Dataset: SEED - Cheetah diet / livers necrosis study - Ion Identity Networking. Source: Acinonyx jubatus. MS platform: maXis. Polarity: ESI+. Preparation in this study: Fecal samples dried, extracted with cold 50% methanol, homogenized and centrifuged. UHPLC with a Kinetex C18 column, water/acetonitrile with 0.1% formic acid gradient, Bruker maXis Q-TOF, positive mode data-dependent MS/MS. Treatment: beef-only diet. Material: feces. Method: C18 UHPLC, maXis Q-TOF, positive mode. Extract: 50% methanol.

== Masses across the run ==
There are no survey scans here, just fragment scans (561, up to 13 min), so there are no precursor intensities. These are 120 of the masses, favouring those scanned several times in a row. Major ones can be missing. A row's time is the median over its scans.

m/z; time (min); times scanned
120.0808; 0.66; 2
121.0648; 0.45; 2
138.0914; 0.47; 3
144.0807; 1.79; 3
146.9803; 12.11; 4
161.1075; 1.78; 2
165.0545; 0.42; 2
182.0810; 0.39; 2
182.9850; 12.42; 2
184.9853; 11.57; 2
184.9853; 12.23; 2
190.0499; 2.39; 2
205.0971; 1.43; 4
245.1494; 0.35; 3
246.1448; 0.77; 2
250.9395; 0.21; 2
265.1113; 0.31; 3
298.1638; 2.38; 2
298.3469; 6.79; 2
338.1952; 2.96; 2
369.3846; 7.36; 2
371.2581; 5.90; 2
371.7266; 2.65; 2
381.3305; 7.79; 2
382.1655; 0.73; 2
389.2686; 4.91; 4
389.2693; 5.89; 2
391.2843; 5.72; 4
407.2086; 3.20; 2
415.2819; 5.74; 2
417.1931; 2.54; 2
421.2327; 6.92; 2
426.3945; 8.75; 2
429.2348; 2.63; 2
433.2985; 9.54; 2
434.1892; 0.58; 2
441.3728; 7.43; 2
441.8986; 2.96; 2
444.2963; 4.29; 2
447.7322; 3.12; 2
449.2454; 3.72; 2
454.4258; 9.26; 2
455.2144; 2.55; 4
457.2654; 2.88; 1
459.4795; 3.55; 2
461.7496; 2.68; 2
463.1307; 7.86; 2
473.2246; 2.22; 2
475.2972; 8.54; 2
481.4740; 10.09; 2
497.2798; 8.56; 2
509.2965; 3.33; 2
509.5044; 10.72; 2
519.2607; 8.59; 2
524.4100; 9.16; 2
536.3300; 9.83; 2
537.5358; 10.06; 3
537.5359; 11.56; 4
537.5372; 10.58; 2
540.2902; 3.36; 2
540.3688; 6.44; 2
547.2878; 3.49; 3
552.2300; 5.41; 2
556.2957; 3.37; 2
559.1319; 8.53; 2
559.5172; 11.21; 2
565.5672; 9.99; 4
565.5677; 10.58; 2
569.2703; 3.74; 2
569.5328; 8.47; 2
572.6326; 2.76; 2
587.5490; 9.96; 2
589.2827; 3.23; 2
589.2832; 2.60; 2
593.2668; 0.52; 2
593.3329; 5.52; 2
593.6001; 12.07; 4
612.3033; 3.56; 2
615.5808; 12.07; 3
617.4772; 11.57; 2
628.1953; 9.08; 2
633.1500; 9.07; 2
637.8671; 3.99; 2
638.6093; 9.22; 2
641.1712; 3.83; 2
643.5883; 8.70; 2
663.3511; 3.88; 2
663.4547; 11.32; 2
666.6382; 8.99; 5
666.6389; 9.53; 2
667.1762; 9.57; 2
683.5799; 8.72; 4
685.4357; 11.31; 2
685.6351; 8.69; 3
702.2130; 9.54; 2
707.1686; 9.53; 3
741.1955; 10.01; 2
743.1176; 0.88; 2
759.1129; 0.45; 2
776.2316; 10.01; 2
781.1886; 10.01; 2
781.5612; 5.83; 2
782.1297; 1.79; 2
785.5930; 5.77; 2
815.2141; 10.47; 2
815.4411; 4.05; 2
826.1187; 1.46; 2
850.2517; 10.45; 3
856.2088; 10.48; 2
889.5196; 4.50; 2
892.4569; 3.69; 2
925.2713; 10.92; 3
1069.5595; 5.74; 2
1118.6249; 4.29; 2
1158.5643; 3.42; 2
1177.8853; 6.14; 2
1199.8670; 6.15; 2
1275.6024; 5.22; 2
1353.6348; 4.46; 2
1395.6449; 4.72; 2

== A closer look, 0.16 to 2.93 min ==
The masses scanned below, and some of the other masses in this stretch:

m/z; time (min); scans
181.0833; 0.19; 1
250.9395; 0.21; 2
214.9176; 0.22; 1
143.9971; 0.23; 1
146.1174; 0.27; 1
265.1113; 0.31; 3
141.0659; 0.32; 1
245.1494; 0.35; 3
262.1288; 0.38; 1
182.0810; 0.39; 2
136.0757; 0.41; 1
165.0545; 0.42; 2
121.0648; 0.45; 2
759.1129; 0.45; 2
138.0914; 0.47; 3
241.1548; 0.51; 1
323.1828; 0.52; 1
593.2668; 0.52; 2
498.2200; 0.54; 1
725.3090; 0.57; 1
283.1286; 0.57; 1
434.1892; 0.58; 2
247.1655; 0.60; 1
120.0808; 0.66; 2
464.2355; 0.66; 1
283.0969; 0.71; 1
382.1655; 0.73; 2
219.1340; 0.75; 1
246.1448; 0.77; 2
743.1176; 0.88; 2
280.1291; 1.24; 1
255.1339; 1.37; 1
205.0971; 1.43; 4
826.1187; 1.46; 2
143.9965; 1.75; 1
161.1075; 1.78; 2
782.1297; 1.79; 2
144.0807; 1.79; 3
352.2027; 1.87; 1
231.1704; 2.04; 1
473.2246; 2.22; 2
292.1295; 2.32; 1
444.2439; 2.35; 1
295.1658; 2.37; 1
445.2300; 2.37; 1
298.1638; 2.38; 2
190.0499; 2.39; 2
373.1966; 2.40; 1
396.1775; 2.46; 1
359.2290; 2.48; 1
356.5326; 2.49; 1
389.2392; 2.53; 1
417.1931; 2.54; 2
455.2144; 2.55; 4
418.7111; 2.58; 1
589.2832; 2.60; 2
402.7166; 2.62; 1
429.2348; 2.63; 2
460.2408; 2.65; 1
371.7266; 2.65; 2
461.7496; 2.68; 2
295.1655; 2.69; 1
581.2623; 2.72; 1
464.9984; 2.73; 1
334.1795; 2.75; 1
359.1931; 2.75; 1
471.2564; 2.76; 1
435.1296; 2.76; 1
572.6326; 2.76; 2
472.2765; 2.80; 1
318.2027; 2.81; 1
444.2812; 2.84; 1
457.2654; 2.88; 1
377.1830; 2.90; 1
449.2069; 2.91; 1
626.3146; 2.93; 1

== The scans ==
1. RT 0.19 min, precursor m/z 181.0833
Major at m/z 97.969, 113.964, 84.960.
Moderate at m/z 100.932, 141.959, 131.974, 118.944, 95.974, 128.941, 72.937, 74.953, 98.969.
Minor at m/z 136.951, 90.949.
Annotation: Likely inorganic or metal-containing ion.

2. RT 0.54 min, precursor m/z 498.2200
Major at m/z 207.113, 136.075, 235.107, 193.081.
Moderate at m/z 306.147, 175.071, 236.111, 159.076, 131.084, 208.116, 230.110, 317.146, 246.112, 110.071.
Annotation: Ion formula probably C21H32N5O9+.
Fragment ions:
110.071 C5H8N3+
136.075 C8H10NO+
159.076 C6H11N2O3+
175.071 C6H11N2O4+
193.081 C6H13N2O5+
207.113 C11H15N2O2+
235.107 C12H15N2O3+
246.112 C14H16NO3+
317.146 C12H21N4O6+

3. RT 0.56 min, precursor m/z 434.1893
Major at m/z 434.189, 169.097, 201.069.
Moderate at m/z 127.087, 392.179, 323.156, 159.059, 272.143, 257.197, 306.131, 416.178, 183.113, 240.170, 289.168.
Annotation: Likely formula C17H31N5O4S2 ([M+H]+, ion C17H32N5O4S2+). This scan alone may not settle the call.
Fragment ions:
127.087 C6H11N2O+
159.059 C6H11N2OS+
169.097 C8H13N2O2+
183.113 C9H15N2O2+
240.170 C12H22N3O2+
257.197 C12H25N4O2+
272.143 C12H22N3O2S+
306.131 C12H24N3O2S2+
392.179 C15H30N5O3S2+ (loss of C2H2O)
416.178 C17H30N5O3S2+ (loss of H2O)
434.189 C17H32N5O4S2+ (precursor)

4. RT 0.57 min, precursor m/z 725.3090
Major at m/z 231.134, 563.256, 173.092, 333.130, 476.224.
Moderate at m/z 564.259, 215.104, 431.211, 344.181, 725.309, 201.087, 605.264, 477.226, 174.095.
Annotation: Ion formula probably C29H49N4O17+.
Fragment ions:
173.092 C7H13N2O3+
201.087 C8H13N2O4+
231.134 C10H19N2O4+
333.130 C13H21N2O8+
344.181 C15H26N3O6+
476.224 C20H34N3O10+
563.256 C23H39N4O12+
725.309 C29H49N4O17+ (precursor)

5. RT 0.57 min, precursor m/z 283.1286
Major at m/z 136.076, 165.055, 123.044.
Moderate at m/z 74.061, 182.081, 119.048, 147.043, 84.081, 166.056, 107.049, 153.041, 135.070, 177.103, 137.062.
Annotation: Tentatively Thr-Tyr, CC(O)C(N)C(=O)NC(Cc1ccc(O)cc1)C(=O)O or a related isomer (C13H18N2O5, [M+H]+). Likely class: Carboxylic acids and derivatives.
Fragment ions:
74.061 C3H8NO+
84.081 C5H10N+
107.049 C7H7O+
123.044 C7H7O2+
136.076 C8H10NO+
147.043 C9H7O2+
165.055 C9H9O3+
177.103 C10H13N2O+
182.081 C9H12NO3+

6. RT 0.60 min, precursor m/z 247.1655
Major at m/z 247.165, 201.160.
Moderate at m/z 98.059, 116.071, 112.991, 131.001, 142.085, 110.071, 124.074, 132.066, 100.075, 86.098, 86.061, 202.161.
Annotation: Ion formula probably C11H23N2O4+. This ion alone may not settle the call.

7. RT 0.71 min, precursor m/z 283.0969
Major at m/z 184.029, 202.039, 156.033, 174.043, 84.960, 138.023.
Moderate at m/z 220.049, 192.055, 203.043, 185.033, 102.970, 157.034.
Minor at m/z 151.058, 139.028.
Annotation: Likely calcium adduct ion: CaC11H19N2O4+.

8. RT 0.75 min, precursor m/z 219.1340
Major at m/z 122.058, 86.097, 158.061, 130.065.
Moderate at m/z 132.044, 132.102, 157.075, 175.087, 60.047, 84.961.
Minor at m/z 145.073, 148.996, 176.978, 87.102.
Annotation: Tentatively Serylleucine, CC(C)CC(NC(=O)C(N)CO)C(=O)O or a related isomer (C9H18N2O4, [M+H]+). Likely class: Carboxylic acids and derivatives.
Fragment ions:
86.097 C5H12N+
130.065 C9H8N+
132.102 C6H14NO2+ (loss of C3H5NO2)
Structure candidates for C9H18N2O4 [M+H]+, most likely first:
0.16 Serylleucine, CC(C)CC(NC(=O)C(N)CO)C(=O)O
0.04 Ser-Ile, CCC(C)C(NC(=O)C(N)CO)C(=O)O
0.80 other

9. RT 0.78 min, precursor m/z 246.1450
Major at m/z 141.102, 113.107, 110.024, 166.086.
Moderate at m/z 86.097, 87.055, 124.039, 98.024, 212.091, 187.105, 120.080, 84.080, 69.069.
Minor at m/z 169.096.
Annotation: Tentatively Asn-Leu, CC(C)CC(NC(=O)C(N)CC(N)=O)C(=O)O or a related isomer (C10H19N3O4, [M+H]+). Likely class: Carboxylic acids and derivatives.
Fragment ions:
69.069 C5H9+
84.080 C5H10N+
86.097 C5H12N+
87.055 C3H7N2O+
98.024 C4H4NO2+
110.024 C5H4NO2+
113.107 C6H13N2+
120.080 C8H10N+
124.039 C6H6NO2+
141.102 C7H13N2O+
166.086 C9H12NO2+

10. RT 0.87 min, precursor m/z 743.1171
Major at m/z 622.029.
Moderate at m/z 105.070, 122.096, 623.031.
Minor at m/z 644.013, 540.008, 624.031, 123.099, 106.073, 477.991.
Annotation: Small ions: 122.096 C8H12N+, 105.070 C8H9+.

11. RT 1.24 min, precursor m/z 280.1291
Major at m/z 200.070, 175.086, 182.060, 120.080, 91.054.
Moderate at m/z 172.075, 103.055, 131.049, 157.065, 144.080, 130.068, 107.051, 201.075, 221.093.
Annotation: Likely asparaginyl-phenylalanine, NC(=O)CC(N)C(=O)NC(Cc1ccccc1)C(=O)O or a close isomer (C13H17N3O4, [M+H]+).
Fragment ions:
91.054 C7H7+
103.055 C8H7+
120.080 C8H10N+
131.049 C9H7O+
144.080 C10H10N+
157.065 C11H9O+
172.075 C11H10NO+
175.086 C10H11N2O+
182.060 C12H8NO+
200.070 C12H10NO2+
221.093 C11H13N2O3+ (loss of C2H5NO)

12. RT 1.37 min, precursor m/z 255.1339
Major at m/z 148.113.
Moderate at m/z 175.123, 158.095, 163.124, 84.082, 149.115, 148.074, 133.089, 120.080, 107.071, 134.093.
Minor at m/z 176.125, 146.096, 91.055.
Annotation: Likely formula C12H18N2O4 ([M+H]+, ion C12H19N2O4+).
Fragment ions:
91.055 C7H7+
107.071 C4H11O3+
120.080 C8H10N+
146.096 C10H12N+
148.113 C10H14N+
163.124 C10H15N2+ (loss of C2H4O4)
175.123 C11H15N2+ (loss of CH4O4)

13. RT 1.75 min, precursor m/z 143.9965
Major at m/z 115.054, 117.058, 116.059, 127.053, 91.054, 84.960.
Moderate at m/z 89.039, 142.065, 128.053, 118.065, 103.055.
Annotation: Unknown.

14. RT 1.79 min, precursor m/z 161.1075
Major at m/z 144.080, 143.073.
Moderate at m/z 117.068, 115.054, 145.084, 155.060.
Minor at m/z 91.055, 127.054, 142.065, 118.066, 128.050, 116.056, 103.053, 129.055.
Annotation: Likely Tryptamine, NCCc1c[nH]c2ccccc12 (C10H12N2, [M+H]+). Likely class: Indoles and derivatives.
Fragment ions:
91.055 C7H7+ (loss of C3H6N2)
115.054 C9H7+ (loss of CH6N2)
143.073 C10H9N+•
144.080 C10H10N+ (loss of NH3)
Structure candidates for C10H12N2 [M+H]+, most likely first:
0.83 Tryptamine, NCCc1c[nH]c2ccccc12
0.17 other

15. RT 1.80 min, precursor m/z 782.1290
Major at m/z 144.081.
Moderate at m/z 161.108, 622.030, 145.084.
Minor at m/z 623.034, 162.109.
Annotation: Small ions: 161.108 C10H13N2+, 144.081 C10H10N+.

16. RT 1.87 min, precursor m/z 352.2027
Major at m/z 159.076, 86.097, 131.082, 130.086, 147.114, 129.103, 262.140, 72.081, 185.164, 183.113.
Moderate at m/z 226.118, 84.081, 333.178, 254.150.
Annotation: Small ions: 159.076 C6H11N2O3+, 131.082 C5H11N2O2+, 130.086 C6H12NO2+, 129.103 C6H13N2O+, 84.081 C5H10N+, 72.081 C4H10N+. Possible markers: 84.081 (lysine or pipecolate immonium).

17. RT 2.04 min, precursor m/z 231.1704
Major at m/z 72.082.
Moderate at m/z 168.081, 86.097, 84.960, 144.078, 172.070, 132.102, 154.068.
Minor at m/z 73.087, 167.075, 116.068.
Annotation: Likely formula C11H22N2O3 ([M+H]+, ion C11H23N2O3+).
Fragment ions:
72.082 C4H10N+
86.097 C5H12N+
132.102 C6H14NO2+ (loss of C5H9NO)
Structure candidates for C11H22N2O3 [M+H]+, most likely first:
0.22 Valylleucine, CC(C)CC(NC(=O)C(N)C(C)C)C(=O)O
0.78 other

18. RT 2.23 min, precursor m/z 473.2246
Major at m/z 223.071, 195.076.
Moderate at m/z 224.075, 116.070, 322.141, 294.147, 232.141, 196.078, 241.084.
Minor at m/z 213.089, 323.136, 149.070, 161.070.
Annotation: Small ions: 116.070 C5H10NO2+. Candidate ion formulas, none certain: C20H33N4O9+ 0.11.

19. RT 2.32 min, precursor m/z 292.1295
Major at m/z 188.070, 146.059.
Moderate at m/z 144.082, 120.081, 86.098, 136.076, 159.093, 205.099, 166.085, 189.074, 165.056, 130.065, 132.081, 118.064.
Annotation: Small ions: 136.076 C8H10NO+, 132.081 C9H10N+, 130.065 C9H8N+, 120.081 C8H10N+. Possible markers: 120.081 (phenylalanine immonium).

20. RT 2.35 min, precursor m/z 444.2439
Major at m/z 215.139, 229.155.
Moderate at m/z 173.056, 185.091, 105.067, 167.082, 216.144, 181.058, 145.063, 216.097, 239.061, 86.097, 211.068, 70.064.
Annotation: Likely formula C19H33N5O7 ([M+H]+, ion C19H34N5O7+). This scan alone may not settle the call.
Fragment ions:
70.064 C4H8N+
86.097 C5H12N+
167.082 C8H11N2O2+
173.056 C6H9N2O4+
185.091 C8H13N2O3+
211.068 C4H11N4O6+
215.139 C10H19N2O3+
216.097 C8H14N3O4+
229.155 C11H21N2O3+
Structure candidates for C19H33N5O7 [M+H]+, most likely first:
0.13 CC(C)C(NC(=O)CN)C(=O)NCC(=O)NC(C(=O)N1CC(O)CC1C(=O)O)C(C)C (in silico)
0.87 other

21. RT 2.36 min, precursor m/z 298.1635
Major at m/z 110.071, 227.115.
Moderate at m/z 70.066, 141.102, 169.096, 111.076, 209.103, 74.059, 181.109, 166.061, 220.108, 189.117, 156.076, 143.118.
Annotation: Small ions: 143.118 C7H15N2O+, 141.102 C7H13N2O+, 110.071 C5H8N3+. Possible markers: 110.071 (histidine immonium).

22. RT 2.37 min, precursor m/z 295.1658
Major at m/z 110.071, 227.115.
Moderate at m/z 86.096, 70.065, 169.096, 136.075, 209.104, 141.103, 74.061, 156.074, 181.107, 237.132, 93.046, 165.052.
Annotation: Ion formula probably C15H23N2O4+. This scan alone may not settle the call.

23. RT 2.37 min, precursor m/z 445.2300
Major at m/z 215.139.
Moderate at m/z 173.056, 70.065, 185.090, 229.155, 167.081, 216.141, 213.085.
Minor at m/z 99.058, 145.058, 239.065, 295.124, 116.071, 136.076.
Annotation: Likely formula C19H32N4O8 ([M+H]+, ion C19H33N4O8+).
Fragment ions:
70.065 C4H8N+
167.081 C8H11N2O2+
173.056 C6H9N2O4+
215.139 C10H19N2O3+
229.155 C11H21N2O3+

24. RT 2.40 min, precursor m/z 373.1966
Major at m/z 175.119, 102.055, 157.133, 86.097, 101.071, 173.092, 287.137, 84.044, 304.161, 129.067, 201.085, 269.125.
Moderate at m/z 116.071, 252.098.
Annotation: Small ions: 173.092 C7H13N2O3+, 157.133 C8H17N2O+, 116.071 C5H10NO2+, 102.055 C4H8NO2+, 101.071 C4H9N2O+, 84.044 C4H6NO+. Possible markers: 84.044 (glutamate or glutamine fragment).

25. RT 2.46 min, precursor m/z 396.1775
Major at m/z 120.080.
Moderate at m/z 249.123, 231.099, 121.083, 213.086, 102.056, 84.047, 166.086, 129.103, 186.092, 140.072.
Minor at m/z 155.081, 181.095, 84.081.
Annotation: Tentatively Phe-Glu-Thr, CC(O)C(NC(=O)C(CCC(=O)O)NC(=O)C(N)Cc1ccccc1)C(=O)O or a related isomer (C18H25N3O7, [M+H]+).
Fragment ions:
84.081 C5H10N+
120.080 C8H10N+
129.103 C6H13N2O+
155.081 C7H11N2O2+
166.086 C9H12NO2+
186.092 C12H12NO+
213.086 C9H13N2O4+
231.099 C12H13N3O2+•
249.123 C13H17N2O3+
Structure candidates for C18H25N3O7 [M+H]+, most likely first:
0.40 Phe-Glu-Thr, CC(O)C(NC(=O)C(CCC(=O)O)NC(=O)C(N)Cc1ccccc1)C(=O)O
0.20 Glu-Phe-Thr, CC(O)C(NC(=O)C(Cc1ccccc1)NC(=O)C(N)CCC(=O)O)C(=O)O
0.40 other

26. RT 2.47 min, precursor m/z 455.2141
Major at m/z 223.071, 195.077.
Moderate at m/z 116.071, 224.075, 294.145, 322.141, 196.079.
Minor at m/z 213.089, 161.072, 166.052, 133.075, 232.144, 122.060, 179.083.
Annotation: Ion formula probably C20H31N4O8+. This spectrum alone may not be enough to confirm it.
Fragment ions:
116.071 C5H10NO2+
161.072 C9H9N2O+
195.077 C9H11N2O3+
223.071 C10H11N2O4+
294.145 C14H20N3O4+

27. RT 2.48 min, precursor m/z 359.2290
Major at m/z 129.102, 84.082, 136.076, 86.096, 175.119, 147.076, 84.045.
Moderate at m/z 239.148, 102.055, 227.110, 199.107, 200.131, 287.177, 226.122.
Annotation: Ion formula probably C16H31N4O5+.
Fragment ions:
84.045 C4H6NO+
86.096 C5H12N+
102.055 C4H8NO2+
129.102 C6H13N2O+
136.076 C8H10NO+
147.076 C5H11N2O3+
175.119 C6H15N4O2+
199.107 C9H15N2O3+
200.131 C13H16N2+•

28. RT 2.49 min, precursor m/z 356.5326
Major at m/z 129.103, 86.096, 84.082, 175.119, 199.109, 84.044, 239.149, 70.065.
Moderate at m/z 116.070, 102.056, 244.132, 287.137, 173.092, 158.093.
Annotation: Small ions: 129.103 C6H13N2O+, 86.096 C5H12N+, 84.044 C4H6NO+, 70.065 C4H8N+. Possible markers: 86.096 (leucine or isoleucine immonium), 84.044 (glutamate or glutamine fragment), 70.065 (proline immonium).

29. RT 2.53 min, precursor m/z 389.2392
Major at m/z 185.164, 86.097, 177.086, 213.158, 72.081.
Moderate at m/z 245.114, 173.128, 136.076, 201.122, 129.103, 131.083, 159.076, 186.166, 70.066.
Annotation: Likely formula C17H32N4O6 ([M+H]+, ion C17H33N4O6+). This scan alone may not settle the call.
Fragment ions:
70.066 C4H8N+
72.081 C4H10N+
86.097 C5H12N+
129.103 C6H13N2O+
136.076 C8H10NO+
159.076 C6H11N2O3+
173.128 C8H17N2O2+
185.164 C10H21N2O+
245.114 C10H17N2O5+

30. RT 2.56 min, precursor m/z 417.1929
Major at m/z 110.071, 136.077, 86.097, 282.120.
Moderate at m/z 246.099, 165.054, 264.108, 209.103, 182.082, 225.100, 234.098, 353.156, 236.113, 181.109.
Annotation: Small ions: 110.071 C5H8N3+, 86.097 C5H12N+. Possible markers: 110.071 (histidine immonium), 86.097 (leucine or isoleucine immonium).

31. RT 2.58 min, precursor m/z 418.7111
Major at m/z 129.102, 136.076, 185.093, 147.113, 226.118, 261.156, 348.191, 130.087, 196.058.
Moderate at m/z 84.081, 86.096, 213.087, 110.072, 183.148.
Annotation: Small ions: 147.113 C6H15N2O2+, 136.076 C8H10NO+, 129.102 C6H13N2O+, 84.081 C5H10N+. Possible markers: 136.076 (tyrosine immonium), 84.081 (lysine or pipecolate immonium).

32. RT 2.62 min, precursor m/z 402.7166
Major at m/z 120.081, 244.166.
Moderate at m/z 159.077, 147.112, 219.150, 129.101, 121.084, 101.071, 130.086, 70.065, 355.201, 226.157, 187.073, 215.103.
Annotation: Small ions: 159.077 C6H11N2O3+, 130.086 C6H12NO2+, 120.081 C8H10N+, 101.071 C4H9N2O+, 70.065 C4H8N+. Possible markers: 120.081 (phenylalanine immonium).

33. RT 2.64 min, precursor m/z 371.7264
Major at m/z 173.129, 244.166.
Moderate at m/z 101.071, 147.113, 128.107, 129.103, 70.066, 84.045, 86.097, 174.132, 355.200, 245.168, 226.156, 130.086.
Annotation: Small ions: 147.113 C6H15N2O2+, 130.086 C6H12NO2+, 129.103 C6H13N2O+, 128.107 C7H14NO+, 101.071 C4H9N2O+, 86.097 C5H12N+.

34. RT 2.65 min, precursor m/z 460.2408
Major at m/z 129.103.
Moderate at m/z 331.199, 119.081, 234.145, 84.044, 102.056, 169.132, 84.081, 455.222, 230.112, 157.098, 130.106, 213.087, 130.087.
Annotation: Likely formula C19H33N5O8 ([M+H]+, ion C19H34N5O8+). This scan alone may not settle the call.
Fragment ions:
84.044 C4H6NO+
84.081 C5H10N+
102.056 C4H8NO2+
119.081 C4H11N2O2+
129.103 C6H13N2O+
130.087 C6H12NO2+
157.098 C7H13N2O2+
213.087 C9H13N2O4+
234.145 C9H20N3O4+

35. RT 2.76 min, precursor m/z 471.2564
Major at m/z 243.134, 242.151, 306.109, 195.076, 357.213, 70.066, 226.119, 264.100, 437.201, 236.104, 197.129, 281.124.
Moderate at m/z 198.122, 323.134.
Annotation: Likely formula C20H34N6O7 ([M+H]+, ion C20H35N6O7+).
Fragment ions:
195.076 C9H11N2O3+
197.129 C10H17N2O2+
198.122 C7H14N6O+•
226.119 C10H16N3O3+
236.104 C11H14N3O3+
242.151 C11H20N3O3+
243.134 C11H19N2O4+
281.124 C12H17N4O4+
323.134 C14H19N4O5+
357.213 C16H29N4O5+
Structure candidates for C20H34N6O7 [M+H]+, most likely first:
0.12 CC(C)CC(NC(=O)C(CCC(N)=O)NC(=O)C1CCCN1C(=O)C(N)CC(N)=O)C(=O)O (in silico)
0.07 CCC(C)C(NC(=O)C(CCC(N)=O)NC(=O)C1CCCN1C(=O)C(N)CC(N)=O)C(=O)O (in silico)
0.81 other

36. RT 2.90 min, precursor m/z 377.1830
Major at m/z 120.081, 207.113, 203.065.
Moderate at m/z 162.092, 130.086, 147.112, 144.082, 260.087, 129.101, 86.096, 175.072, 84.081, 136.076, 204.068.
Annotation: Small ions: 136.076 C8H10NO+, 120.081 C8H10N+, 84.081 C5H10N+. Possible markers: 120.081 (phenylalanine immonium).

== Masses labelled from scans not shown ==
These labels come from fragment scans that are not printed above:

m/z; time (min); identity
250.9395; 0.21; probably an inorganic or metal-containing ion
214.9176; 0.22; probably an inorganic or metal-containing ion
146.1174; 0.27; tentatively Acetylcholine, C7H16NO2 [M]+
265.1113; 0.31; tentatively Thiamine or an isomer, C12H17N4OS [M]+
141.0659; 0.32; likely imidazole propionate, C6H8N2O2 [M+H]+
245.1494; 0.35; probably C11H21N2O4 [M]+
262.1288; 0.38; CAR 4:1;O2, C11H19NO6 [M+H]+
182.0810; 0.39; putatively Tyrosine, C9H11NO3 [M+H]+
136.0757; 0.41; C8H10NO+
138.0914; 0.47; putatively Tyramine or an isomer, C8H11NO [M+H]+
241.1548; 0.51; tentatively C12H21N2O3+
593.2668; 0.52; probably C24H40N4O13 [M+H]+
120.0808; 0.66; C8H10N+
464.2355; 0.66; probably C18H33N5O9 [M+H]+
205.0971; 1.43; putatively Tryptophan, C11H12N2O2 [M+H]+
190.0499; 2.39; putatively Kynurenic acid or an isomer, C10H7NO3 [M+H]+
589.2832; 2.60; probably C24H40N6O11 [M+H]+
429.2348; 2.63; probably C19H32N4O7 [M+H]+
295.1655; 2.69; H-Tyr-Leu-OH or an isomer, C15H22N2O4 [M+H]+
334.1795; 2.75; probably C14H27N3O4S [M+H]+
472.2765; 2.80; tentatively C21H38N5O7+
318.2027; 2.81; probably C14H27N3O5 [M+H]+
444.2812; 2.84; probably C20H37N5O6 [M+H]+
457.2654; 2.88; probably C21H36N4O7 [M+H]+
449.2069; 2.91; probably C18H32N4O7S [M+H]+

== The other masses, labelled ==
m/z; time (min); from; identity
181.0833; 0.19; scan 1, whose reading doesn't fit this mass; unknown
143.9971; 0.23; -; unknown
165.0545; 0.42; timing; probably [M+H-NH3]+ of the molecule that gives 182.0810 (putatively Tyrosine)
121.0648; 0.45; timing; probably [M+H-NH3]+ of the molecule that gives 138.0914 (putatively Tyramine or an isomer)
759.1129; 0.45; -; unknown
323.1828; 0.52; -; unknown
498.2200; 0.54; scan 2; tentatively C21H32N5O9+
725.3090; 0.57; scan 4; tentatively C29H49N4O17+
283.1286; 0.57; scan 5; tentatively Thr-Tyr or an isomer, C13H18N2O5 [M+H]+
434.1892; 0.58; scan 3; probably C17H31N5O4S2 [M+H]+
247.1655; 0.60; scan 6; tentatively C11H23N2O4+
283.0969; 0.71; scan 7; probably a calcium adduct ion
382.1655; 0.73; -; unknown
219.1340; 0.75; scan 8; tentatively Serylleucine or an isomer, C9H18N2O4 [M+H]+
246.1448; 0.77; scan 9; tentatively Asn-Leu or an isomer, C10H19N3O4 [M+H]+
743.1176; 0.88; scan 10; unknown
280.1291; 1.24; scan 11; likely asparaginyl-phenylalanine or an isomer, C13H17N3O4 [M+H]+
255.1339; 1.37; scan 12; probably C12H18N2O4 [M+H]+
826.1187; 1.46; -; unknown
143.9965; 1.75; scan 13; unknown
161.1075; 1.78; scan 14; likely Tryptamine, C10H12N2 [M+H]+
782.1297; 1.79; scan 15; unknown
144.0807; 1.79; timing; probably [M+H-NH3]+ of the molecule that gives 161.1075 (likely Tryptamine)
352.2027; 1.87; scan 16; unknown
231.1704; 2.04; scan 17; probably C11H22N2O3 [M+H]+
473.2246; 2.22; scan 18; unknown
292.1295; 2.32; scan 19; unknown
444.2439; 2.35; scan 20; probably C19H33N5O7 [M+H]+
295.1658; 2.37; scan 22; tentatively C15H23N2O4+
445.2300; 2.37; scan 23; probably C19H32N4O8 [M+H]+
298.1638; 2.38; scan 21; unknown
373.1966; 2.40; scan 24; unknown
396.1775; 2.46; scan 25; tentatively Phe-Glu-Thr or an isomer, C18H25N3O7 [M+H]+
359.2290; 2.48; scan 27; tentatively C16H31N4O5+
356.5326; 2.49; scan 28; unknown
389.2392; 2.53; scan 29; probably C17H32N4O6 [M+H]+
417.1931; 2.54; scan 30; unknown
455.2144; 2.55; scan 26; tentatively C20H31N4O8+
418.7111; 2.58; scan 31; unknown
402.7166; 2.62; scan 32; unknown
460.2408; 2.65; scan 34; probably C19H33N5O8 [M+H]+
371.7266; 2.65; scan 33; unknown
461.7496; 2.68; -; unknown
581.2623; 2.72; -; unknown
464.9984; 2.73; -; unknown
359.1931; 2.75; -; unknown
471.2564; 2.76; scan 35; probably C20H34N6O7 [M+H]+
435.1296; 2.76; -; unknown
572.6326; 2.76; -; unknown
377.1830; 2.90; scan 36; unknown
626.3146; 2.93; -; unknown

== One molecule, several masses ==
- At 0.39 min, 2 masses probably come from one molecule, putatively Tyrosine (C9H11NO3): 182.0810 [M+H]+ and 165.0545 [M+H-NH3]+.
- At 0.47 min, 2 masses probably come from one molecule, putatively Tyramine or an isomer (C8H11NO): 138.0914 [M+H]+ and 121.0648 [M+H-NH3]+.
- At 1.78 min, 2 masses probably come from one molecule, likely Tryptamine (C10H12N2): 161.1075 [M+H]+ and 144.0807 [M+H-NH3]+.